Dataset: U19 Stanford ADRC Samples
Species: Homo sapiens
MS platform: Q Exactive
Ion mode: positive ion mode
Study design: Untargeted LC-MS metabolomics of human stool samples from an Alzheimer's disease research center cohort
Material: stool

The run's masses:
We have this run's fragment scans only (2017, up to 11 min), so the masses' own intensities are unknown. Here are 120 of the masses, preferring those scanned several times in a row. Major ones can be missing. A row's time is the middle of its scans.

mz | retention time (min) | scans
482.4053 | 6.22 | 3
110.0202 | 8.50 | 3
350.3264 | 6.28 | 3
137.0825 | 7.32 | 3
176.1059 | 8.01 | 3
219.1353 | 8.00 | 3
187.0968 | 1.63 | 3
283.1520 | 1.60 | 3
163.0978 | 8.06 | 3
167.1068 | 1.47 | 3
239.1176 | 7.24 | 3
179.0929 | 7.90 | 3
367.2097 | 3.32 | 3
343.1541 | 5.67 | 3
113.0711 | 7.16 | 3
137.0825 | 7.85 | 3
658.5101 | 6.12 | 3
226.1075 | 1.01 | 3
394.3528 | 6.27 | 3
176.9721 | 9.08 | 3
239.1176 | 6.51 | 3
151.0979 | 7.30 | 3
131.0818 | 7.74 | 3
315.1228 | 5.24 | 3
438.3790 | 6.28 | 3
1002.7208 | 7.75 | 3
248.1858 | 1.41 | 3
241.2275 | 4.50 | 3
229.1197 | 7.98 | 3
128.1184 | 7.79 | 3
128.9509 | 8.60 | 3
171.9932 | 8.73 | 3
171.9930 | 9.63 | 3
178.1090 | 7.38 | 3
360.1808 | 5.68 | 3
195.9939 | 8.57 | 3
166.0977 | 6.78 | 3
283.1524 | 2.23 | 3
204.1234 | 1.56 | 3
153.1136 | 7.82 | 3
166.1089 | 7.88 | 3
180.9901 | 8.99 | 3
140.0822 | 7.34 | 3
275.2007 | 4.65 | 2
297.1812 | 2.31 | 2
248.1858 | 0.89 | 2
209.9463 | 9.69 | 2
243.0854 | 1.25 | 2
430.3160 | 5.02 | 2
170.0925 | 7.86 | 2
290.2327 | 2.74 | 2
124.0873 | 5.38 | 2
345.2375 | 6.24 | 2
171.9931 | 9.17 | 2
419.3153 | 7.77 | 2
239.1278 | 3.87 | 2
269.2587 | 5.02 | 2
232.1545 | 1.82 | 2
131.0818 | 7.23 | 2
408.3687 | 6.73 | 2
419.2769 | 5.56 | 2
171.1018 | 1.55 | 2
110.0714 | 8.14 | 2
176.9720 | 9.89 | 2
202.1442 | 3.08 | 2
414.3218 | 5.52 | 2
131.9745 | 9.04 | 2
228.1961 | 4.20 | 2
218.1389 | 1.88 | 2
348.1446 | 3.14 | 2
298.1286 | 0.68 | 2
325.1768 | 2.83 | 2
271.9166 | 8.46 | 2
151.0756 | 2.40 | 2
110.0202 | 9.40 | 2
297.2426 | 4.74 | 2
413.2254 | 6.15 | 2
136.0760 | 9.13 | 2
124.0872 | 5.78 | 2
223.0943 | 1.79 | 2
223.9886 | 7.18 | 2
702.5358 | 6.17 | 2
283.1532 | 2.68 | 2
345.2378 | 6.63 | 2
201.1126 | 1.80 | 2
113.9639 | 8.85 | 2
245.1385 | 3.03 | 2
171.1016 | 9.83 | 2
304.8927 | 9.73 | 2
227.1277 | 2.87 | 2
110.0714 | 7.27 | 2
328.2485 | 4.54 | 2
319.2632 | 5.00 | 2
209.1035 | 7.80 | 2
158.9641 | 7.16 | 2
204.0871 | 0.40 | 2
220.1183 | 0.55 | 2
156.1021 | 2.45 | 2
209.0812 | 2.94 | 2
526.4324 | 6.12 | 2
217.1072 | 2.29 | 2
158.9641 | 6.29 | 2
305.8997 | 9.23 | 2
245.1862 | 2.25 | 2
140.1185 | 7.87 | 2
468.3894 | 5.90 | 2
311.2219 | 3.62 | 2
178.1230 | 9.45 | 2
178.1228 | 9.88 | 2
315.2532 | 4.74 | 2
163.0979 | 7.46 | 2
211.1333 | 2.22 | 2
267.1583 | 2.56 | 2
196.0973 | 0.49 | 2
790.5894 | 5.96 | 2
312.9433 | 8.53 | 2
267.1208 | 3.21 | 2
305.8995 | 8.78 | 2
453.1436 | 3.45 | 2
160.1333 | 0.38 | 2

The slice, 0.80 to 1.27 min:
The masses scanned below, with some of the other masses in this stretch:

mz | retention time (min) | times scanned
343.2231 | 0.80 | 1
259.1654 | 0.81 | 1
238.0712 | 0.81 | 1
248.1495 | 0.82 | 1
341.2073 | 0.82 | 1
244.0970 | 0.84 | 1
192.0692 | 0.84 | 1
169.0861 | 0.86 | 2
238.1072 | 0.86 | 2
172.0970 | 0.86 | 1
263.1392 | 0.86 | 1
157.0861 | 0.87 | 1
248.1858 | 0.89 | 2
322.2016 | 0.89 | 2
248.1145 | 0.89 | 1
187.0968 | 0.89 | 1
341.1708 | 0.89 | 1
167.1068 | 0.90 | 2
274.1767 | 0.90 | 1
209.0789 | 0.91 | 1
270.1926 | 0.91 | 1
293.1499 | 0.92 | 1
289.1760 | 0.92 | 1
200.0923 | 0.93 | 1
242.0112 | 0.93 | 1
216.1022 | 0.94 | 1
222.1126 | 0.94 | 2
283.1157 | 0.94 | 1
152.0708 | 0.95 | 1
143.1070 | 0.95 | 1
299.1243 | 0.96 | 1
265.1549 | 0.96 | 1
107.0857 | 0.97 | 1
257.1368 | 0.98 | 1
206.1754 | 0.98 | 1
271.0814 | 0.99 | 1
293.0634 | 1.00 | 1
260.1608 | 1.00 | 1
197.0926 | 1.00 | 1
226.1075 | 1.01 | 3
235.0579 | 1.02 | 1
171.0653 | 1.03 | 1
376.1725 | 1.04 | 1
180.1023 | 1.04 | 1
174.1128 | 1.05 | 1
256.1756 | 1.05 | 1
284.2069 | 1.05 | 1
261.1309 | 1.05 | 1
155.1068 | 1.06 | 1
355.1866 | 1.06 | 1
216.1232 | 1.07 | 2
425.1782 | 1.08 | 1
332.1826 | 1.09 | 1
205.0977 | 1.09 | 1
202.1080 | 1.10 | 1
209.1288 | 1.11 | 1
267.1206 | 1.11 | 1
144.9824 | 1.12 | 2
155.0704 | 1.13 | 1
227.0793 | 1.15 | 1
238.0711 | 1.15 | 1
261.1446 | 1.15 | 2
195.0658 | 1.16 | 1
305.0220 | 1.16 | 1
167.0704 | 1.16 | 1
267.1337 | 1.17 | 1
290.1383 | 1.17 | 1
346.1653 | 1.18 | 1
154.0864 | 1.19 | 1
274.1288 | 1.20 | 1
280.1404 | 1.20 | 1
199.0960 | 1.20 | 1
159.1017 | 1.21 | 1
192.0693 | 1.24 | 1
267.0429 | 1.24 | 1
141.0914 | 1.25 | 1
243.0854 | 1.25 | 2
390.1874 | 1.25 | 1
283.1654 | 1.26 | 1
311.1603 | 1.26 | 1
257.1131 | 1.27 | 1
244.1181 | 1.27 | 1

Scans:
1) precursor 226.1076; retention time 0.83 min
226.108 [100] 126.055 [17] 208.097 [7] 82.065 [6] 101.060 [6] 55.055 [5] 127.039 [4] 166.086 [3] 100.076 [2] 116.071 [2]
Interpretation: C11H16NO4+; most likely C11H15NO4 as [M+H]+. No structure assigned.
Assigned peaks:
- 55.055: C4H7+
- 82.065: C5H8N+
- 100.076: C5H10NO+
- 101.060: C5H9O2+
- 116.071: C5H10NO2+
- 126.055: C6H8NO2+
- 127.039: C6H7O3+
- 166.086: C9H12NO2+
- 208.097: C11H14NO3+
- 226.108: C11H16NO4+ (precursor)

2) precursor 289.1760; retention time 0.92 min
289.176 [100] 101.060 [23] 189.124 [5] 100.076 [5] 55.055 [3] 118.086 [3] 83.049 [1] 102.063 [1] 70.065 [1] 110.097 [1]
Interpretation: The ion is C13H25N2O5+.
Assigned peaks:
- 55.055: C4H7+
- 70.065: C4H8N+
- 83.049: C5H7O+
- 100.076: C5H10NO+
- 101.060: C5H9O2+
- 118.086: C5H12NO2+
- 189.124: C8H17N2O3+
- 289.176: C13H25N2O5+ (precursor)

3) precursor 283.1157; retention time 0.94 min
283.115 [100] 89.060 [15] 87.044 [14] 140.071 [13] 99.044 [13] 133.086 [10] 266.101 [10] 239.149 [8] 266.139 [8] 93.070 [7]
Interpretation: By mass alone: 140.071 C7H10NO2+, 133.086 C6H13O3+, 99.044 C5H7O2+, 93.070 C7H9+, 89.060 C4H9O2+, 87.044 C4H7O2+.

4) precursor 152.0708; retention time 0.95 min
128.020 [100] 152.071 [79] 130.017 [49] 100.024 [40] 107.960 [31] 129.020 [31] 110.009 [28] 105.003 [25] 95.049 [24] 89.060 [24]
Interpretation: C8H10NO2+; most likely C8H9NO2 as [M+H]+. No structure assigned. Much of the strong signal is not assigned to this ion.

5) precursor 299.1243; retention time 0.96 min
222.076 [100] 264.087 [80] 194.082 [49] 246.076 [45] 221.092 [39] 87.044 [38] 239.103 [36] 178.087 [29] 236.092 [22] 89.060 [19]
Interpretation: Best ion formula, uncertain: C13H19N2O6+.
Chance of each structure for C13H15NO6 [M+NH4]+:
- O=C(O)CCc1cc(O)c2n(c1=O)C(C(=O)O)CCC2: 16%
- something else: 84%
Assigned peaks:
- 87.044: C4H7O2+
- 89.060: C4H9O2+
- 178.087: C10H12NO2+
- 194.082: C10H12NO3+
- 221.092: C11H13N2O3+
- 222.076: C11H12NO4+
- 236.092: C12H14NO4+
- 239.103: C11H15N2O4+
- 246.076: C13H12NO4+
- 264.087: C13H14NO5+

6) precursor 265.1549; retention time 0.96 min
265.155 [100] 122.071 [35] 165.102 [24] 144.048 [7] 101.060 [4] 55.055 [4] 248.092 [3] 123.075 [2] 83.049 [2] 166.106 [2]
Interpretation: The ion is C14H21N2O3+. This scan alone may not settle the call.

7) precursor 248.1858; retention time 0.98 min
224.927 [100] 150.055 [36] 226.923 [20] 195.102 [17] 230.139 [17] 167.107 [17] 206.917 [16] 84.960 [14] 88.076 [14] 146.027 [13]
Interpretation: Best ion formula, uncertain: C12H26NO4+. Much of the strong signal is not assigned to this ion.

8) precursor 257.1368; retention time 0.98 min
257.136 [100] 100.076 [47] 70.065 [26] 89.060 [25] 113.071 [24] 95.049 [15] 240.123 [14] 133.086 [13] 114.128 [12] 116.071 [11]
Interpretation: By mass alone: 133.086 C6H13O3+, 114.128 C7H16N+, 113.071 C5H9N2O+, 100.076 C5H10NO+, 95.049 C6H7O+, 89.060 C4H9O2+, 70.065 C4H8N+.

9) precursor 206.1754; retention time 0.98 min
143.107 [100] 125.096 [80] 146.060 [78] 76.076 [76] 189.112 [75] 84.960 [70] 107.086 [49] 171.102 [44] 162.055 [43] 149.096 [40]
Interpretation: Best ion formula, uncertain: C10H24NO3+.

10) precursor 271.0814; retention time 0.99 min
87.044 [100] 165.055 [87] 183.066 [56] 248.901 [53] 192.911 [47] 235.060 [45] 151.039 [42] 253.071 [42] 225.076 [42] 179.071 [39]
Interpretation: C12H15O7+; most likely C12H14O7 as [M+H]+. No structure assigned. This scan alone may not settle the call.
Assigned peaks:
- 87.044: C4H7O2+
- 151.039: C8H7O3+
- 165.055: C9H9O3+
- 179.071: C10H11O3+
- 183.066: C9H11O4+
- 225.076: C11H13O5+
- 235.060: C12H11O5+
- 253.071: C12H13O6+

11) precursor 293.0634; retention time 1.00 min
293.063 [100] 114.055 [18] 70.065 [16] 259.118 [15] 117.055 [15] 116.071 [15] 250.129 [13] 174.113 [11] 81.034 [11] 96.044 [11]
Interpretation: Elutes with scan 10, and the two masses fit one molecule, C12H14O7, as [M+H]+ there and [M+Na]+ here. From this scan alone: By mass alone: 117.055 C5H9O3+, 116.071 C5H10NO2+, 114.055 C5H8NO2+, 96.044 C5H6NO+, 81.034 C5H5O+, 70.065 C4H8N+.

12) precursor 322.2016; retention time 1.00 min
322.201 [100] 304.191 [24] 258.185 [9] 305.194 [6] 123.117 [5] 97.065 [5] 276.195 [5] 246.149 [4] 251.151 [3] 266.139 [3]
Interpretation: C18H28NO4+; most likely C18H27NO4 as [M+H]+. No structure assigned.
Assigned peaks:
- 97.065: C6H9O+
- 123.117: C9H15+
- 246.149: C15H20NO2+
- 251.151: C14H21NO3+•
- 258.185: C17H24NO+
- 266.139: C14H20NO4+
- 276.195: C17H26NO2+
- 304.191: C18H26NO3+
- 322.201: C18H28NO4+ (precursor)

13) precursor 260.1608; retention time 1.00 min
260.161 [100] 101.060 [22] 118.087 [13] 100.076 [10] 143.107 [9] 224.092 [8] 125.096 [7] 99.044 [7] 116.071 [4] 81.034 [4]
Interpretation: The ion is C11H22N3O4+. This scan alone may not settle the call.
Assigned peaks:
- 81.034: C5H5O+
- 99.044: C5H7O2+
- 100.076: C5H10NO+
- 101.060: C5H9O2+
- 116.071: C5H10NO2+
- 118.087: C5H12NO2+
- 125.096: C8H13O+
- 143.107: C8H15O2+
- 260.161: C11H22N3O4+ (precursor)

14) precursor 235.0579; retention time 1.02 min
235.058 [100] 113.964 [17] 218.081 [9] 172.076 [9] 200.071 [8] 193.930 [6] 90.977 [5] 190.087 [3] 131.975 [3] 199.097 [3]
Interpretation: Best ion formula, uncertain: C10H12NaO5+. This scan alone may not settle the call.

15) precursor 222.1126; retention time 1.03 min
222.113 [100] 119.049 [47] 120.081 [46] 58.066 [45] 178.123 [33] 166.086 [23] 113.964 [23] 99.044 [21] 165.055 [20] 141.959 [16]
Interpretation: The ion is C12H16NO3+.
Assigned peaks:
- 58.066: C3H8N+
- 99.044: C5H7O2+
- 119.049: C8H7O+
- 120.081: C8H10N+
- 165.055: C9H9O3+
- 166.086: C9H12NO2+
- 178.123: C11H16NO+
- 222.113: C12H16NO3+ (precursor)

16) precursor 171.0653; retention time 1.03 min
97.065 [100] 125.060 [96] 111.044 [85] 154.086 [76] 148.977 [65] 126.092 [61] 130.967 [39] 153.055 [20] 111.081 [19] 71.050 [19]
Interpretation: C8H11O4+; most likely C8H10O4 as [M+H]+. No structure assigned.
Assigned peaks:
- 71.050: C4H7O+
- 97.065: C6H9O+
- 111.044: C6H7O2+
- 125.060: C7H9O2+
- 153.055: C8H9O3+

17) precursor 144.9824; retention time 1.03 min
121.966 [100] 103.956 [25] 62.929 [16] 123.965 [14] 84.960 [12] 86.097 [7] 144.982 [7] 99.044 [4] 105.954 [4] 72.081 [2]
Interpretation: Likely inorganic or metal-containing ion.

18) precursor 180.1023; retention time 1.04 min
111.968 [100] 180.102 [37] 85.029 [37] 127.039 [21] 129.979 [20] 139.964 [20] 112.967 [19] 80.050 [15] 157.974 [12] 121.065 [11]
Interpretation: By mass alone: 121.065 C8H9O+, 85.029 C4H5O2+, 80.050 C5H6N+.

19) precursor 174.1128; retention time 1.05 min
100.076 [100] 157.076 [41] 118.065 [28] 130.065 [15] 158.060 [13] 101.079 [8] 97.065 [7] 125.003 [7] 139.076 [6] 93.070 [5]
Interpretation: C8H16NO3+; most likely C8H15NO3 as [M+H]+. No structure assigned.
Assigned peaks:
- 93.070: C7H9+
- 97.065: C6H9O+
- 100.076: C5H10NO+
- 139.076: C8H11O2+

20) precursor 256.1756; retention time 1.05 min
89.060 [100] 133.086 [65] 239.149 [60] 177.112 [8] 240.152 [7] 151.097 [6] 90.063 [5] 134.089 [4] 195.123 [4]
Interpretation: pentaethylene glycol, OCCOCCOCCOCCOCCO; C10H22O6, [M+NH4]+. No standard was run.
Chance of each structure for C10H22O6 [M+NH4]+:
- pentaethylene glycol, OCCOCCOCCOCCOCCO: 91%
- something else: 9%
Assigned peaks:
- 89.060: C4H9O2+
- 133.086: C6H13O3+
- 151.097: C6H15O4+
- 177.112: C8H17O4+
- 239.149: C10H23O6+

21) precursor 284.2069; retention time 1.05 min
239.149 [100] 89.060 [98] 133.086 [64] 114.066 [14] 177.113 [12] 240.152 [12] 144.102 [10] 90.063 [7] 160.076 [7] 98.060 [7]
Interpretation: Tentatively 3,6,9,12,15-Pentaoxaheptadecan-1-ol, CCOCCOCCOCCOCCOCCO (C12H26O6, [M+NH4]+).
Chance of each structure for C12H26O6 [M+NH4]+:
- 3,6,9,12,15-Pentaoxaheptadecan-1-ol, CCOCCOCCOCCOCCOCCO: 52%
- something else: 48%
Assigned peaks:
- 89.060: C4H9O2+
- 133.086: C6H13O3+
- 239.149: C10H23O6+

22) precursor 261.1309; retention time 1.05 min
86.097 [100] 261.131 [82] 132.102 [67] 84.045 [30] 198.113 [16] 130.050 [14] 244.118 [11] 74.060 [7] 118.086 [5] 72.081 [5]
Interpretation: Elutes with scan 20, and the two masses fit one molecule, C10H22O6, as [M+NH4]+ there and [M+Na]+ here. Without that clue: By mass alone: 132.102 C6H14NO2+, 118.086 C5H12NO2+, 86.097 C5H12N+, 84.045 C4H6NO+, 74.060 C3H8NO+, 72.081 C4H10N+.

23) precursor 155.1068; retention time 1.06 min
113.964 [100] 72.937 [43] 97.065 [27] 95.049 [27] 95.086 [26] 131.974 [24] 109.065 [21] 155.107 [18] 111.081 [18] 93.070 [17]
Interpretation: C9H15O2+; most likely C9H14O2 as [M+H]+. No structure assigned.
Chance of each structure for C9H14O2 [M+H]+:
- 4-methyloct-3-ene-2,7-dione, CC(=O)C=C(C)CCC(C)=O: 6%
- 3-methyloct-3-ene-2,7-dione, CC(=O)CCC=C(C)C(C)=O: 6%
- something else: 88%
Assigned peaks:
- 93.070: C7H9+
- 95.049: C6H7O+
- 95.086: C7H11+
- 97.065: C6H9O+
- 109.065: C7H9O+
- 111.081: C7H11O+
- 155.107: C9H15O2+ (precursor)

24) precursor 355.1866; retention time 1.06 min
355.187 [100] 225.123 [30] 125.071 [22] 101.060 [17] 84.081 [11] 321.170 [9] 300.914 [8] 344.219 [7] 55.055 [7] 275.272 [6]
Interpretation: Best ion formula, uncertain: C17H27N2O6+.
Chance of each structure for C17H26N2O6 [M+H]+:
- CCOC(=O)CC1(C)OCC(COCCC#N)(COCCC#N)CO1: 17%
- something else: 83%
Assigned peaks:
- 55.055: C4H7+
- 84.081: C5H10N+
- 101.060: C5H9O2+
- 125.071: C6H9N2O+
- 225.123: C11H17N2O3+
- 355.187: C17H27N2O6+ (precursor)

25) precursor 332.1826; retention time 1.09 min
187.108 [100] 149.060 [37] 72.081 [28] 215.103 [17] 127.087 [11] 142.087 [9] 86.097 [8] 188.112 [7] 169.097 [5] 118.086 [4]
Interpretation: [M+H]+ of C14H25N3O6; a weak lead is Asp-Val-Val, CC(C)C(NC(=O)C(NC(=O)C(N)CC(=O)O)C(C)C)C(=O)O or something close to it.
Assigned peaks:
- 72.081: C4H10N+
- 86.097: C5H12N+
- 118.086: C5H12NO2+
- 127.087: C6H11N2O+
- 142.087: C7H12NO2+
- 149.060: C9H9O2+
- 169.097: C8H13N2O2+
- 187.108: C8H15N2O3+
- 215.103: C9H15N2O4+

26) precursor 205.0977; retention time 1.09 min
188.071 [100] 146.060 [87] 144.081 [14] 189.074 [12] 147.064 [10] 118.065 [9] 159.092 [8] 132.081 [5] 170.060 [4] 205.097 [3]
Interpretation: C11H12N2O2, seen as [M+H]+. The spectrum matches Tryptophan, NC(Cc1c[nH]c2ccccc12)C(=O)O (MSI level 2). Could also be O=C(O)CNCc1c[nH]c2ccccc12.
Assigned peaks:
- 118.065: C8H8N+
- 132.081: C9H10N+
- 144.081: C10H10N+
- 146.060: C9H8NO+
- 159.092: C10H11N2+
- 170.060: C11H8NO+
- 188.071: C11H10NO2+
- 205.097: C11H13N2O2+ (precursor)

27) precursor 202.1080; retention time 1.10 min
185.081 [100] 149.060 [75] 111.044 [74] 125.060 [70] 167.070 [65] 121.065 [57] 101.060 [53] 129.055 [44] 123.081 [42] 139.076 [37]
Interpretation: C9H16NO4+; most likely C9H12O4 as [M+NH4]+. No structure assigned.
Chance of each structure for C9H12O4 [M+NH4]+:
- CC1(C2CCC(=O)O2)CCC(=O)O1 (in silico): 11%
- something else: 89%
Assigned peaks:
- 101.060: C5H9O2+
- 111.044: C6H7O2+
- 121.065: C8H9O+
- 123.081: C8H11O+
- 125.060: C7H9O2+
- 129.055: C6H9O3+
- 139.076: C8H11O2+
- 149.060: C9H9O2+
- 167.070: C9H11O3+
- 185.081: C9H13O4+

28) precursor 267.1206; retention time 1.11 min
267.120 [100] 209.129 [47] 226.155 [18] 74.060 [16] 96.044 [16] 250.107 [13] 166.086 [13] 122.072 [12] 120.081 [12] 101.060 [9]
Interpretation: By mass alone: 122.072 C6H8N3+, 120.081 C8H10N+, 101.060 C5H9O2+, 96.044 C5H6NO+, 74.060 C3H8NO+.

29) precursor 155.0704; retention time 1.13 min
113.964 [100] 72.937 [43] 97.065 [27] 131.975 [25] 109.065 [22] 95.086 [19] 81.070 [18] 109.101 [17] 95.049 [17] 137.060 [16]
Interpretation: The ion is C8H11O3+.

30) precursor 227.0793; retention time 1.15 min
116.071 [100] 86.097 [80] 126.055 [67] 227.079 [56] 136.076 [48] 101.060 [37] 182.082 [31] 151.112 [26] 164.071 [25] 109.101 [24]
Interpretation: Appears at about the same time as scan 26, and together they fit one molecule, C11H12N2O2, as [M+H]+ there and [M+Na]+ here. [M+Na]+ of C11H12N2O2; a weak lead is Tryptophan, NC(Cc1c[nH]c2ccccc12)C(=O)O or something close to it. This scan alone may not settle the call.
Chance of each structure for C11H12N2O2 [M+Na]+:
- Tryptophan, NC(Cc1c[nH]c2ccccc12)C(=O)O: 36%
- something else: 64%
Assigned peaks:
- 101.060: C5H9O2+
- 116.071: C5H10NO2+
- 126.055: C6H8NO2+
- 136.076: C8H10NO+
- 164.071: C9H10NO2+
- 182.082: C10H11N2Na+•
- 227.079: C11H12N2NaO2+ (precursor)

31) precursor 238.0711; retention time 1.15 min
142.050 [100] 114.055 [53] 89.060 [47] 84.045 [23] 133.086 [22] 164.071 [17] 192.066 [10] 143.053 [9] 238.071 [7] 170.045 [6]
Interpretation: Tentatively O=C(CN1C(=O)CCC1C(=O)O)c1ccco1 (C11H11NO5, [M+H]+).
Chance of each structure for C11H11NO5 [M+H]+:
- O=C(CN1C(=O)CCC1C(=O)O)c1ccco1: 67%
- something else: 33%
Assigned peaks:
- 84.045: C4H6NO+
- 114.055: C5H8NO2+
- 142.050: C6H8NO3+
- 164.071: C9H10NO2+
- 170.045: C7H8NO4+
- 192.066: C10H10NO3+
- 238.071: C11H12NO5+ (precursor)

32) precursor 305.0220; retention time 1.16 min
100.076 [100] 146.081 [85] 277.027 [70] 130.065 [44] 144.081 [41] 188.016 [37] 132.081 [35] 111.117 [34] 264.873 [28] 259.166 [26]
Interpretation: Likely iron adduct ion: FeC12H13N2O4+. This scan alone may not settle the call.

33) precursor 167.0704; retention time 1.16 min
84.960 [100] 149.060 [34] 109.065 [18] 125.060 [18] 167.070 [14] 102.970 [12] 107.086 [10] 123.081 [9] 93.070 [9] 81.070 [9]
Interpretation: C9H11O3+; most likely C9H10O3 as [M+H]+. No structure assigned. Much of the strong signal is not assigned to this ion.

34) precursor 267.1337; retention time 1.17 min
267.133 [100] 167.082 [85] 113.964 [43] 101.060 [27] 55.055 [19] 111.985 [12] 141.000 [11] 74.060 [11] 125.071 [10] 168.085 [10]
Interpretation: Best ion formula, uncertain: C13H19N2O4+.
Assigned peaks:
- 55.055: C4H7+
- 74.060: C3H8NO+
- 101.060: C5H9O2+
- 125.071: C6H9N2O+
- 167.082: C8H11N2O2+
- 267.133: C13H19N2O4+ (precursor)

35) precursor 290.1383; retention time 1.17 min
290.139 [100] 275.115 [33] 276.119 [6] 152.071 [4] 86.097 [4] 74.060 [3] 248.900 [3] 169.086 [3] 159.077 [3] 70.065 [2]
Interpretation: Best ion formula, uncertain: C16H20NO4+.
Assigned peaks:
- 70.065: C4H8N+
- 74.060: C3H8NO+
- 86.097: C5H12N+
- 152.071: C8H10NO2+
- 169.086: C9H13O3+
- 275.115: C15H17NO4+•
- 290.139: C16H20NO4+ (precursor)

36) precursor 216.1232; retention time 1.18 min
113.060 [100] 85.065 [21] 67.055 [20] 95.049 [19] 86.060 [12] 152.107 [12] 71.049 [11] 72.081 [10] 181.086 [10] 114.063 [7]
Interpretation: The ion is C10H18NO4+.
Assigned peaks:
- 67.055: C5H7+
- 71.049: C4H7O+
- 85.065: C5H9O+
- 95.049: C6H7O+
- 113.060: C6H9O2+
- 152.107: C9H14NO+
- 181.086: C10H13O3+

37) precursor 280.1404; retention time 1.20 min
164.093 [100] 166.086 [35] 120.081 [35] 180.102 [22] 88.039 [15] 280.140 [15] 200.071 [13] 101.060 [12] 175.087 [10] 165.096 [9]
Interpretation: Likely N6-Ethyl-deoxyadenosine, CCNc1ncnc2c1ncn2C1CC(O)C(CO)O1 or a close isomer (C12H17N5O3, [M+H]+).
Chance of each structure for C12H17N5O3 [M+H]+:
- N6-Ethyl-deoxyadenosine, CCNc1ncnc2c1ncn2C1CC(O)C(CO)O1: 48%
- something else: 52%
Assigned peaks:
- 88.039: C3H6NO2+
- 101.060: C5H9O2+
- 120.081: C8H10N+
- 164.093: C7H10N5+
- 166.086: C9H12NO2+
- 175.087: C10H11N2O+
- 180.102: C10H14NO2+
- 280.140: C12H18N5O3+ (precursor)

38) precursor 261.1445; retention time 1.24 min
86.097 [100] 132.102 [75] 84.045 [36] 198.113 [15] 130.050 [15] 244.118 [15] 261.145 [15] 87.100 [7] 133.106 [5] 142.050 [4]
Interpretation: [M+H]+, C11H20N2O5, CC(C)CC(NC(=O)CCC(N)C(=O)O)C(=O)O, gamma-Glutamylleucine [level 2] Isomers are not excluded.
Assigned peaks:
- 84.045: C4H6NO+
- 86.097: C5H12N+
- 130.050: C5H8NO3+
- 132.102: C6H14NO2+
- 142.050: C6H8NO3+
- 198.113: C10H16NO3+
- 244.118: C11H18NO5+
- 261.145: C11H21N2O5+ (precursor)

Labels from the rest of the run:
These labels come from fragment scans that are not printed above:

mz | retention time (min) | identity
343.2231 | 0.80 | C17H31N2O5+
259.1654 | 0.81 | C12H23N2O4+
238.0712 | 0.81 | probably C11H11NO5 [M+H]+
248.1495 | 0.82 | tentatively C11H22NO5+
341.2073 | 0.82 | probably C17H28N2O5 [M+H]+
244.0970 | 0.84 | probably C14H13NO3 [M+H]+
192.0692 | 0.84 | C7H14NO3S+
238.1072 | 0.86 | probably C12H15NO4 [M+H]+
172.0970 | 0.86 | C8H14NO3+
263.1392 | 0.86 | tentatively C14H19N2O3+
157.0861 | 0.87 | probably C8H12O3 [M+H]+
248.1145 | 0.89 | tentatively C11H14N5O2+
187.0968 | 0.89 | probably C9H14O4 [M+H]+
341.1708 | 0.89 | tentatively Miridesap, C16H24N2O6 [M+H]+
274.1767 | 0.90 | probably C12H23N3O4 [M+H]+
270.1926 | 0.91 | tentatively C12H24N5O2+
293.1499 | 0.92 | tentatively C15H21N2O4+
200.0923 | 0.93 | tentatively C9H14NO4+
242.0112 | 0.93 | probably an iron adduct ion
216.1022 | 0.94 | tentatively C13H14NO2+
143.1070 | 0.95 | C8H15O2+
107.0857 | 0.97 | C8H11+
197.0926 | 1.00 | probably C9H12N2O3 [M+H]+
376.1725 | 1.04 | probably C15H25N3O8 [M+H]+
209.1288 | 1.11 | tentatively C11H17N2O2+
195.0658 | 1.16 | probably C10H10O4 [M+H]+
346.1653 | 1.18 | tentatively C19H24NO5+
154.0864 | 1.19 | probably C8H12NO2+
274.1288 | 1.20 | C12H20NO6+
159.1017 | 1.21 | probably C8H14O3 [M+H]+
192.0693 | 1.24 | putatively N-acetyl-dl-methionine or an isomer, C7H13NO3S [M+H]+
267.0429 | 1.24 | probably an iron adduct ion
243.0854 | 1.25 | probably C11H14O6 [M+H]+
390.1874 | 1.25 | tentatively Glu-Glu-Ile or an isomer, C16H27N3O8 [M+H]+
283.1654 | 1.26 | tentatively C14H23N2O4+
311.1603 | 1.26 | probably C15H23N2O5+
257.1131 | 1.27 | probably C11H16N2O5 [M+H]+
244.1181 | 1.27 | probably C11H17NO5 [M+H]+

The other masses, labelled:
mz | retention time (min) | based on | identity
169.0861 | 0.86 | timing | probably [M+H-H2O]+ of the molecule that gives 187.0968 (C9H14O4)
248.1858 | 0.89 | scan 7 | tentatively C12H26NO4+ (the spectrum may be mixed)
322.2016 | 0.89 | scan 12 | probably C18H27NO4 [M+H]+
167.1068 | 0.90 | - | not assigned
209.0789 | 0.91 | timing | probably [M+Na]+ of the molecule that gives 187.0968 (C9H14O4)
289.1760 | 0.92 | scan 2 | C13H25N2O5+
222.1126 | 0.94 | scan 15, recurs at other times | C12H16NO3+ (perhaps background, or a peak's tail)
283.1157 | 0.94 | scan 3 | not assigned
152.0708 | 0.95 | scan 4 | probably C8H9NO2 [M+H]+ (the spectrum may be mixed)
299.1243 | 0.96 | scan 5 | tentatively C13H19N2O6+
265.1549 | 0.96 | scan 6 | probably C14H21N2O3+
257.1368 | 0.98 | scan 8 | not assigned
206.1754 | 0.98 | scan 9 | tentatively C10H24NO3+
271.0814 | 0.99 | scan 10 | probably C12H14O7 [M+H]+
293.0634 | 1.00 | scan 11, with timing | probably [M+Na]+ of the molecule that gives 271.0814 (C12H14O7)
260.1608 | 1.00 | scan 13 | probably C11H22N3O4+
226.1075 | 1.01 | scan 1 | probably C11H15NO4 [M+H]+
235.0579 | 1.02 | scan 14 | tentatively C10H12NaO5+
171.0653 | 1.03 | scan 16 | probably C8H10O4 [M+H]+
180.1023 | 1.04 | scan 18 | not assigned
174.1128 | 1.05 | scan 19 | probably C8H15NO3 [M+H]+
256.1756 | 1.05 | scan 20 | pentaethylene glycol, C10H22O6 [M+NH4]+, usually a lab contaminant
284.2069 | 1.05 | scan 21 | tentatively 3,6,9,12,15-Pentaoxaheptadecan-1-ol, C12H26O6 [M+NH4]+, usually a lab contaminant
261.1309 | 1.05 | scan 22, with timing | probably [M+Na]+ of the molecule that gives 256.1756 (pentaethylene glycol), usually a lab contaminant
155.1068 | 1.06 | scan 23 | probably C9H14O2 [M+H]+
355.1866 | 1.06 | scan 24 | tentatively C17H27N2O6+
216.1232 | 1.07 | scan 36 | C10H18NO4+
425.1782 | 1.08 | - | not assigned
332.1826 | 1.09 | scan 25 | tentatively Asp-Val-Val or an isomer, C14H25N3O6 [M+H]+
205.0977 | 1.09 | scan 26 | putatively Tryptophan or an isomer, C11H12N2O2 [M+H]+
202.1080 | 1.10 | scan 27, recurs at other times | probably C9H12O4 [M+NH4]+ (perhaps background, or a peak's tail)
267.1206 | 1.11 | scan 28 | not assigned
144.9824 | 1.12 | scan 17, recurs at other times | probably an inorganic or metal-containing ion (perhaps background, or a peak's tail)
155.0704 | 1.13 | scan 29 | probably C8H11O3+
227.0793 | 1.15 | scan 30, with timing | probably [M+Na]+ of the molecule that gives 205.0977 (putatively Tryptophan or an isomer)
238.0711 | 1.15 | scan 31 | tentatively O=C(CN1C(=O)CCC1C(=O)O)c1ccco1, C11H11NO5 [M+H]+
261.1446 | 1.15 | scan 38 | putatively gamma-Glutamylleucine or an isomer, C11H20N2O5 [M+H]+
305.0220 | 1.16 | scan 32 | probably an iron adduct ion
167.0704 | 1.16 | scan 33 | probably C9H10O3 [M+H]+ (the spectrum may be mixed)
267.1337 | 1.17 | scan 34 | tentatively C13H19N2O4+
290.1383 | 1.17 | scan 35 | tentatively C16H20NO4+
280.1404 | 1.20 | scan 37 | likely N6-Ethyl-deoxyadenosine or an isomer, C12H17N5O3 [M+H]+
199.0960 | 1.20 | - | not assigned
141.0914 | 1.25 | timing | probably [M+H-H2O]+ of the molecule that gives 159.1017 (C8H14O3)

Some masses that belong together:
- At 0.89 min, 3 masses probably come from one molecule, C9H14O4: 187.0968 [M+H]+, 209.0789 [M+Na]+ and 169.0861 [M+H-H2O]+.
- At 0.99 min, 2 masses probably come from one molecule, C12H14O7: 271.0814 [M+H]+ and 293.0634 [M+Na]+.
- At 1.05 min, 2 masses probably come from one molecule, pentaethylene glycol (C10H22O6), usually a lab contaminant: 256.1756 [M+NH4]+ and 261.1309 [M+Na]+.
- At 1.09 min, 2 masses probably come from one molecule, putatively Tryptophan or an isomer (C11H12N2O2): 205.0977 [M+H]+ and 227.0793 [M+Na]+.
- At 1.21 min, 2 masses probably come from one molecule, C8H14O3: 159.1017 [M+H]+ and 141.0914 [M+H-H2O]+.